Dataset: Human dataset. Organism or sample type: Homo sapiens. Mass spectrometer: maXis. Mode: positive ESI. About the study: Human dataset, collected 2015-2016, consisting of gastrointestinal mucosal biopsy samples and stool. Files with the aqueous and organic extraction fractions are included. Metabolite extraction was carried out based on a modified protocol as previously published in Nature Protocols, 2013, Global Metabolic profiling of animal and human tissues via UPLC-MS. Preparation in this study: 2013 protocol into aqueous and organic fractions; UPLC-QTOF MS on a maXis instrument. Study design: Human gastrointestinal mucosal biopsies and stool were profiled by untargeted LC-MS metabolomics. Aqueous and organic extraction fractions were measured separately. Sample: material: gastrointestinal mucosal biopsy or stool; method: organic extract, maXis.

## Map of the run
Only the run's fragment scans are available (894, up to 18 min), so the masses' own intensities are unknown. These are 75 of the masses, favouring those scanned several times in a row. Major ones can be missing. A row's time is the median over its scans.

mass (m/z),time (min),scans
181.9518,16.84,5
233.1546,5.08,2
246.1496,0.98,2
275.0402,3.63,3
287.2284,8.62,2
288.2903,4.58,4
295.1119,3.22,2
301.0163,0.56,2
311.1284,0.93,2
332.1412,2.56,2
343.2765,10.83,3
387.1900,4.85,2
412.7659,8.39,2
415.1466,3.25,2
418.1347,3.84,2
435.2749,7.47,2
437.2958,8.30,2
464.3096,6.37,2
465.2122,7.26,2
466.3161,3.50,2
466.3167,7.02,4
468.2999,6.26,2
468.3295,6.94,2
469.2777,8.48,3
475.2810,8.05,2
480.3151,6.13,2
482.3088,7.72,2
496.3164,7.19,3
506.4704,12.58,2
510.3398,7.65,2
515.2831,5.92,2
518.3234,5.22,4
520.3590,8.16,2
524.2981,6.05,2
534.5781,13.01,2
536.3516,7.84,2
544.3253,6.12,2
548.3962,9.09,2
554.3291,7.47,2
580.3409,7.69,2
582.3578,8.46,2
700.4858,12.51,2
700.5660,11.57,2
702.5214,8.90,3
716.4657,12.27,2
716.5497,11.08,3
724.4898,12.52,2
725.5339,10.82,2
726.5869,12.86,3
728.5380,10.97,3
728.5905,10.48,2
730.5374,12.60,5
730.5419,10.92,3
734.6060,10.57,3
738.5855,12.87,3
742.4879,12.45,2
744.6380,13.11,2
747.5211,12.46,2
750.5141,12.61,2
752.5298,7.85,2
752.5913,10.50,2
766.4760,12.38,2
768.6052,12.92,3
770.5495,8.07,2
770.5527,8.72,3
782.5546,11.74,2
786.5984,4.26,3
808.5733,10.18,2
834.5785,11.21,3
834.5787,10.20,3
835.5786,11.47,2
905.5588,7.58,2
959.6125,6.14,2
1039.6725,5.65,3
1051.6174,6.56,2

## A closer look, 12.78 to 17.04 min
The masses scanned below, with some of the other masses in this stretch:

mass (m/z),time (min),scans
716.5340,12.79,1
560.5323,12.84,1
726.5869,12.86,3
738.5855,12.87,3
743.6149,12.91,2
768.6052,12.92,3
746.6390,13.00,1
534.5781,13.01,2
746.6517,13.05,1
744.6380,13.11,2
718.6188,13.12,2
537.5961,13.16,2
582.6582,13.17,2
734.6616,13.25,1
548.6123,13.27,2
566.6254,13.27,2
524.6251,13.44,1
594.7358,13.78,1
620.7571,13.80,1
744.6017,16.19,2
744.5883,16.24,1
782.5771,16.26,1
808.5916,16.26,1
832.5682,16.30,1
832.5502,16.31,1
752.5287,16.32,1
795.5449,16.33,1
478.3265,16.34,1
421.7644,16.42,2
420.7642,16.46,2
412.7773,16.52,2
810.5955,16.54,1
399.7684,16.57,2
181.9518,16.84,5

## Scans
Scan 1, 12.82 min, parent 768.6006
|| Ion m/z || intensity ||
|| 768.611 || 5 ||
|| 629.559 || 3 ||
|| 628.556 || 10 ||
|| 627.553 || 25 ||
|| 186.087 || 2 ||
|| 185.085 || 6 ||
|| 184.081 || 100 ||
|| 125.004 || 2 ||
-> Best ion formula, uncertain: C41H84N3NaO6P+. This ion alone may not settle the call.

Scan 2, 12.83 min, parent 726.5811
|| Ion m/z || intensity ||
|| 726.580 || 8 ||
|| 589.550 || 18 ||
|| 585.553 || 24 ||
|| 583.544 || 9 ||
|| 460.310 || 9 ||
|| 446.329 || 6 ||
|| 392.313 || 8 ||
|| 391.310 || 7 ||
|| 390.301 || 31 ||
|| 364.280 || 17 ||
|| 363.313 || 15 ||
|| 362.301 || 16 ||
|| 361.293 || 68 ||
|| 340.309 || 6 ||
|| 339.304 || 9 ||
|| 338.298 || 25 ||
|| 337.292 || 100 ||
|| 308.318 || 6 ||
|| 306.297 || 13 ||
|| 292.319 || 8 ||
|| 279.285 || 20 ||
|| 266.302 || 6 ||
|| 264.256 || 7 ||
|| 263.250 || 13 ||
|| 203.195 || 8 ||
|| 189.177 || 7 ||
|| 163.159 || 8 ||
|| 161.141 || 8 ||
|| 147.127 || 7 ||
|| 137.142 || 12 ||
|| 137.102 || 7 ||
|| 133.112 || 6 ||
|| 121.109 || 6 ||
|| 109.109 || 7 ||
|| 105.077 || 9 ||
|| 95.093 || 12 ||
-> Best ion formula, uncertain: C42H81NO6P+. This ion alone may not settle the call. (p = 0.60).
Annotated peaks:
  726.580 C42H81NO6P+ (precursor)
  390.301 C24H40NO3+
  339.304 C25H39+
  337.292 C25H37+

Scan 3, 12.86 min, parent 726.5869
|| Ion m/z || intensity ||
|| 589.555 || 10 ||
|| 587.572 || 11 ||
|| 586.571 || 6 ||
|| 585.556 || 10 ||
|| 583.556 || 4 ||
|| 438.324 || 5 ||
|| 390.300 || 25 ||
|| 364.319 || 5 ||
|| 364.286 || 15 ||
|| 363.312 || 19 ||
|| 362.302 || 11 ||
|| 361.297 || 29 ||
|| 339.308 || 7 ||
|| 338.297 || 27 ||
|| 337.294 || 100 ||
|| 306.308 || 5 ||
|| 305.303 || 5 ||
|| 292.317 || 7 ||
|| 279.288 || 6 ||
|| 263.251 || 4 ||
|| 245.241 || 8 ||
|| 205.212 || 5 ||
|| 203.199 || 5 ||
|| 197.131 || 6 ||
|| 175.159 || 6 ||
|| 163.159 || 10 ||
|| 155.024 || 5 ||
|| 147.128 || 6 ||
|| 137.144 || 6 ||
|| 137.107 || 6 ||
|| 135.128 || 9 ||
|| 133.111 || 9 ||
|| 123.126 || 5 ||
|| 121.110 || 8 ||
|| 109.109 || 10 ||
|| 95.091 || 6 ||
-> Best ion formula, uncertain: C42H81NO6P+. This ion alone may not settle the call.

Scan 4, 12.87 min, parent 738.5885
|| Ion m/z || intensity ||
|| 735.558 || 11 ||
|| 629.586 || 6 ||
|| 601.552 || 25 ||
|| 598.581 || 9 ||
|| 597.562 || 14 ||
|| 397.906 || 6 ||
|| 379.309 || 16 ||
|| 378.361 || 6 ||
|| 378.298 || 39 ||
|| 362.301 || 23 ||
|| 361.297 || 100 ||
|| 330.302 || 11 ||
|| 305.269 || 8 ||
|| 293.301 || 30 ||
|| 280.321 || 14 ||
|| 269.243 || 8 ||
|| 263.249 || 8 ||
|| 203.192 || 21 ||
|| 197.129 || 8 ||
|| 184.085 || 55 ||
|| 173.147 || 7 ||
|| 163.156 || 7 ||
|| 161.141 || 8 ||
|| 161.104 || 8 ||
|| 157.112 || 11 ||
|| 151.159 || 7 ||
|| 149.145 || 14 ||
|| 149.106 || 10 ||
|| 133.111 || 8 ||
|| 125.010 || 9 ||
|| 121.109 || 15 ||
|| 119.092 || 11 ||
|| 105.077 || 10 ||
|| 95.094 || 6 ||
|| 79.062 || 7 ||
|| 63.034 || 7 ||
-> Fragments with one fitting formula: 163.156 C6H19N4O+, 161.141 C6H17N4O+.

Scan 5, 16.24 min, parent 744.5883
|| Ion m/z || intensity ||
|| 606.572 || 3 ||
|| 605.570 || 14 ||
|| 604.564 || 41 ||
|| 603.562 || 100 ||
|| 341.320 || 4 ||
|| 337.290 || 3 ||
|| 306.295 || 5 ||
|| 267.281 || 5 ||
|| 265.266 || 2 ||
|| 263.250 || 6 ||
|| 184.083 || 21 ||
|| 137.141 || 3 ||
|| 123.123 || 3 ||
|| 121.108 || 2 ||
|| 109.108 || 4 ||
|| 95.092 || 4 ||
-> Likely formula C42H82NO7P ([M+H]+, ion C42H83NO7P+). (p = 0.80)

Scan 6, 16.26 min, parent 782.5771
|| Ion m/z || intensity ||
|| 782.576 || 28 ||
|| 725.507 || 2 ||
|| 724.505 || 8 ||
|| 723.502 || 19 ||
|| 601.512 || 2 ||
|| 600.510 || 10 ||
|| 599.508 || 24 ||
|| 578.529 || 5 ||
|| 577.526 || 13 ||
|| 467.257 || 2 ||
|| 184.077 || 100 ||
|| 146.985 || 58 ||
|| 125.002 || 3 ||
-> Ion formula C42H82NNaO8P+; adduct and structure open. (p = 0.97). Likely class: Glycerophospholipids.
Annotated peaks:
  782.576 C42H82NNaO8P+ (precursor)
  723.502 C39H73NaO8P+ (loss of C3H9N)
  577.526 C37H69O4+
  184.077 C12H10NO+
  146.985 C4H4O4P+

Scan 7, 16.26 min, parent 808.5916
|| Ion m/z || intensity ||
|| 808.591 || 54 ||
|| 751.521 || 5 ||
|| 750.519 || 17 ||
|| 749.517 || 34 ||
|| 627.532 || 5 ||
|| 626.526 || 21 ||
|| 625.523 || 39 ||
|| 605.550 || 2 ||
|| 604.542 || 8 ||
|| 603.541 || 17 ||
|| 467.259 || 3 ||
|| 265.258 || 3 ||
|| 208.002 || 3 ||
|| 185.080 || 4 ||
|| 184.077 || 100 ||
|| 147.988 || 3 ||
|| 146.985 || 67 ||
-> Best ion formula, uncertain: C44H84NNaO8P+. This ion alone may not settle the call. (p = 0.72).
Annotated peaks:
  808.591 C44H84NNaO8P+ (precursor)
  749.517 C41H75NaO8P+ (loss of C3H9N)
  603.541 C39H71O4+
  184.077 C12H10NO+
  146.985 C4H4O4P+

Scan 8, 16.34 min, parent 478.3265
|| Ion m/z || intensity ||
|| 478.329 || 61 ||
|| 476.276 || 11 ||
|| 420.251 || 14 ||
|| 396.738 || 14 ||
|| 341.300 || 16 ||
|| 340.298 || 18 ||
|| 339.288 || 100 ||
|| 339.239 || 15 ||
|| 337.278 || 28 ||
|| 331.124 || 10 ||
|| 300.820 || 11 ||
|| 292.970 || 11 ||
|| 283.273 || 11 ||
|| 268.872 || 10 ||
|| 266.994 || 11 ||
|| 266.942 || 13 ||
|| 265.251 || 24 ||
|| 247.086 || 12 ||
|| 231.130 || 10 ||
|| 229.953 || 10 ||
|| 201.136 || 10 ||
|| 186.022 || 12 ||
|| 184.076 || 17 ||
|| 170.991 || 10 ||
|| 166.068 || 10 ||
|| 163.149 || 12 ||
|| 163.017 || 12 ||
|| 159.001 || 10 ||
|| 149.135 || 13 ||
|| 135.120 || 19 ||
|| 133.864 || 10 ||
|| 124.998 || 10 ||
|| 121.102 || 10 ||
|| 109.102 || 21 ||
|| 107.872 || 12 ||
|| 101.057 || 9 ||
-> Fragments with one fitting formula: 163.149 C12H19+, 121.102 C9H13+, 109.102 C8H13+.

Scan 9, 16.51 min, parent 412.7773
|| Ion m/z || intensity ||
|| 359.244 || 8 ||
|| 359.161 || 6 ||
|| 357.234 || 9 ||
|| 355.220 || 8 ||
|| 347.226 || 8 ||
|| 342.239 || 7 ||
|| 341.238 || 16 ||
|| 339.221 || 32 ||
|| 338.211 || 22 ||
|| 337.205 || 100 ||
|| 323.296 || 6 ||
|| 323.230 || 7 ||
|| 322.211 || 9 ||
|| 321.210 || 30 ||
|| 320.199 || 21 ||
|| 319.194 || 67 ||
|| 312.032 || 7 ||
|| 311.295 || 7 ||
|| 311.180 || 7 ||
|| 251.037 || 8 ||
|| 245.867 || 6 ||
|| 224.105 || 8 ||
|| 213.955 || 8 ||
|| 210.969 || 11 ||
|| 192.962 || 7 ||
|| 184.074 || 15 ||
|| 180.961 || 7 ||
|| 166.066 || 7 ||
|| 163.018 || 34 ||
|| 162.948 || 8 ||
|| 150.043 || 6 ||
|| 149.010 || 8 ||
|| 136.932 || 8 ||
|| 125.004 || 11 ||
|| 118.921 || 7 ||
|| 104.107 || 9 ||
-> Fragments with one fitting formula: 104.107 C5H14NO+.

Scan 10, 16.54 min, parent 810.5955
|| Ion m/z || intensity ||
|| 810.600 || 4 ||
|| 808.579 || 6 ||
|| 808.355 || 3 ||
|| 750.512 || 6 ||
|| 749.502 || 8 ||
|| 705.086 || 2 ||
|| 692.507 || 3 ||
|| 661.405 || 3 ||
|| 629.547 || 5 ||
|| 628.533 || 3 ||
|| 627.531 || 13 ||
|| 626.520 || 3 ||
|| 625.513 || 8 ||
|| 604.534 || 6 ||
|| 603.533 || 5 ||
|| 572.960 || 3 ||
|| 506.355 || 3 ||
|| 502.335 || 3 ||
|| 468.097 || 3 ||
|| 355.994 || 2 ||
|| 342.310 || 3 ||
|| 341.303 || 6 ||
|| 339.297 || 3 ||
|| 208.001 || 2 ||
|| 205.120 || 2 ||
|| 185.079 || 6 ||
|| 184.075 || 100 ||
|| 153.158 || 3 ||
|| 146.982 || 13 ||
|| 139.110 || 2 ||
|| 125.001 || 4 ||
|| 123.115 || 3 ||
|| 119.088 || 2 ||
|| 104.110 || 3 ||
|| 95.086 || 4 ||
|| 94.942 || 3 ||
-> Likely formula C46H84NO8P ([M+H]+, ion C46H85NO8P+). (p = 0.80). Likely class: Glycerophospholipids.
Annotated peaks:
  810.600 C46H85NO8P+ (precursor)
  625.513 C34H74O7P+
  604.534 C38H70NO4+
  341.303 C21H41O3+
  95.086 C7H11+

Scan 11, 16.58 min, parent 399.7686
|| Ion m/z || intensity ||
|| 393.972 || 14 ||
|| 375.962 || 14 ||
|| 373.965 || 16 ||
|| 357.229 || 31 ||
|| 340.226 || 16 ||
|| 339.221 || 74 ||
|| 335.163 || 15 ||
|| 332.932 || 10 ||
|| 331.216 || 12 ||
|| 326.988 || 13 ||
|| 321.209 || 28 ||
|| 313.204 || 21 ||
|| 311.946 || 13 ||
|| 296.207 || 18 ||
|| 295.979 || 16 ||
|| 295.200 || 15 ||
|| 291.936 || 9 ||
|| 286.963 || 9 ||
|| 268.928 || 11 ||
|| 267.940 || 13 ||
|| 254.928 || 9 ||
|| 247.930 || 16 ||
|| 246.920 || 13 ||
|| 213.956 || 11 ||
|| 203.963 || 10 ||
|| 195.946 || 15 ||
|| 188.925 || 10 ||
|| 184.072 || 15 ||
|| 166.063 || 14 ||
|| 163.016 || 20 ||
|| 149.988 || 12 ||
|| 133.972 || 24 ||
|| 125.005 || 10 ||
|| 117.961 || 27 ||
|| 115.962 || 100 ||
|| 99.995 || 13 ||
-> Reads as inorganic or metal-containing ion. A better scan would help confirm this. (p = 0.78)

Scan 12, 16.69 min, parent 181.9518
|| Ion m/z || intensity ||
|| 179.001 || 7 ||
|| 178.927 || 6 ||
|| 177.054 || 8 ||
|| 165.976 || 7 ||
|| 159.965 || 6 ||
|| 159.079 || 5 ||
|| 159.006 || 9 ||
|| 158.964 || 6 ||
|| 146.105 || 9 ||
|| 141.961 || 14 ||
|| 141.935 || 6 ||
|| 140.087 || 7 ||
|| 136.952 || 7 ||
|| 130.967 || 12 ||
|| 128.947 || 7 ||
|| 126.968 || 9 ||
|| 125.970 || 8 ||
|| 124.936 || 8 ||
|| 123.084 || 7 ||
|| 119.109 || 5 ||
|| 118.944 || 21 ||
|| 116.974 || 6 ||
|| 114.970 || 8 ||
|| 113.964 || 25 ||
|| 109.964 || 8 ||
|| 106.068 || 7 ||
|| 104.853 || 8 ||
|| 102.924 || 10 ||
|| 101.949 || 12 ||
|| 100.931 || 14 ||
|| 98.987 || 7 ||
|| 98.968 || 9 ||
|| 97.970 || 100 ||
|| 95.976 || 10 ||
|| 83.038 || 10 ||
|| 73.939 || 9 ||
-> Reads as inorganic or metal-containing ion. A better scan would help confirm this. (p = 0.76)

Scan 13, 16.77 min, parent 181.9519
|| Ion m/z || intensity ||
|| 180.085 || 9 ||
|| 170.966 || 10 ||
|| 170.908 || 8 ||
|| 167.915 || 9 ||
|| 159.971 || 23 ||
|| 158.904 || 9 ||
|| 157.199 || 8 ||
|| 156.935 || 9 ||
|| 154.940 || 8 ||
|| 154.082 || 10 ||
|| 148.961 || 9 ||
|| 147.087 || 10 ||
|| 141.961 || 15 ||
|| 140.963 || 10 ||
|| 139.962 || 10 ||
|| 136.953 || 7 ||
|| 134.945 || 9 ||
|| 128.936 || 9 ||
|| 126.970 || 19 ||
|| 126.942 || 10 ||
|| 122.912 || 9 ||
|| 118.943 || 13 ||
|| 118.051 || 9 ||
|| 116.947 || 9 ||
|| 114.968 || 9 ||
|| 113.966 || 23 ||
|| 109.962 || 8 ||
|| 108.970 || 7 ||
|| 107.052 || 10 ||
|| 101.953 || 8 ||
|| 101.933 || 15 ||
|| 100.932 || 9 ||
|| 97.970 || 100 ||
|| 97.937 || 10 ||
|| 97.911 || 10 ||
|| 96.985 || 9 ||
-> Reads as inorganic or metal-containing ion. A better scan would help confirm this. (p = 0.78)

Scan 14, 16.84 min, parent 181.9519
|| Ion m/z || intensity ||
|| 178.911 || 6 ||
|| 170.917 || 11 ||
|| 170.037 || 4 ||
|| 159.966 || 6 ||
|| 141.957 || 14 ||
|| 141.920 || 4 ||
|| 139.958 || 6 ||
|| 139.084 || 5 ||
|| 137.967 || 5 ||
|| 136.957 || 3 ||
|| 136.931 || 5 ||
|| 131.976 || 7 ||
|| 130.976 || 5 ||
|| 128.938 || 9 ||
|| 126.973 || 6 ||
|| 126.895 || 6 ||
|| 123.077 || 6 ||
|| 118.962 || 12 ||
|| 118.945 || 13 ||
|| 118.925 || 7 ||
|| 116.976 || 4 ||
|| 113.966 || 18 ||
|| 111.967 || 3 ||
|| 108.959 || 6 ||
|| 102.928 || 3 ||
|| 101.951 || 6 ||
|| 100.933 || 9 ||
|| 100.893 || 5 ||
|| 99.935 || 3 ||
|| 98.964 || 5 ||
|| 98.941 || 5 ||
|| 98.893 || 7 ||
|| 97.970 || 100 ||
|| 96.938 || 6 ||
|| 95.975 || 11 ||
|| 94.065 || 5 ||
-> Reads as inorganic or metal-containing ion. (p = 0.80)

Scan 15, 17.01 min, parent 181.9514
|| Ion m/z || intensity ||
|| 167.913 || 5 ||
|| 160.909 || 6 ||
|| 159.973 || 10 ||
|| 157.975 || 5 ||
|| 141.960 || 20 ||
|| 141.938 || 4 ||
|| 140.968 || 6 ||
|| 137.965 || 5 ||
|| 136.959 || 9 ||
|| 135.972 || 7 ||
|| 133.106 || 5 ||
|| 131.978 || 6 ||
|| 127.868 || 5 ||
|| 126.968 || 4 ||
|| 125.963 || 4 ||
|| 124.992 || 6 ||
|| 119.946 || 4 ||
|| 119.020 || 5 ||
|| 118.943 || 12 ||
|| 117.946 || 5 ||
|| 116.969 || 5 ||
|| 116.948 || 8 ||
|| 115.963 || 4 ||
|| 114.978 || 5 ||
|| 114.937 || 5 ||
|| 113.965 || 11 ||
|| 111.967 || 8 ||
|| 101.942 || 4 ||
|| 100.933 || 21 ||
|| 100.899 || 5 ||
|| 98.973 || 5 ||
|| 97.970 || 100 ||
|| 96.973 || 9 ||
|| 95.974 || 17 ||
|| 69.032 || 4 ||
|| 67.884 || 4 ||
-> Reads as inorganic or metal-containing ion. (p = 0.80)

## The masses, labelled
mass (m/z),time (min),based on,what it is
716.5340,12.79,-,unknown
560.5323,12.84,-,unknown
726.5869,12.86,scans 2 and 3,tentatively C42H81NO6P+
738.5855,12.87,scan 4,unknown
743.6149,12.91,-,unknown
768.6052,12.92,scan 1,tentatively C41H84N3NaO6P+
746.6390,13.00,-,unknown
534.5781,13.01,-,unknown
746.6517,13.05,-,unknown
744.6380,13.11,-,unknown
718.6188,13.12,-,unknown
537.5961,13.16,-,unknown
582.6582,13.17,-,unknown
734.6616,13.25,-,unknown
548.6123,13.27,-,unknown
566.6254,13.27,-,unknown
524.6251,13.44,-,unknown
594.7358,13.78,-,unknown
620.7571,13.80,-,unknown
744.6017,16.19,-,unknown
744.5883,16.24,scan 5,probably C42H82NO7P [M+H]+
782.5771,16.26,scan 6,C42H82NNaO8P+
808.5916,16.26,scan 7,tentatively C44H84NNaO8P+
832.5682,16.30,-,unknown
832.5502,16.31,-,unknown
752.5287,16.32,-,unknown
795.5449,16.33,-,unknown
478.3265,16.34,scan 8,unknown
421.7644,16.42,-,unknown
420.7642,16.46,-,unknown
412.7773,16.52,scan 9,unknown
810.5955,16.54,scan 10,probably C46H84NO8P [M+H]+
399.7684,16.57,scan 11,probably an inorganic or metal-containing ion
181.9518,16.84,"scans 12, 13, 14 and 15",probably an inorganic or metal-containing ion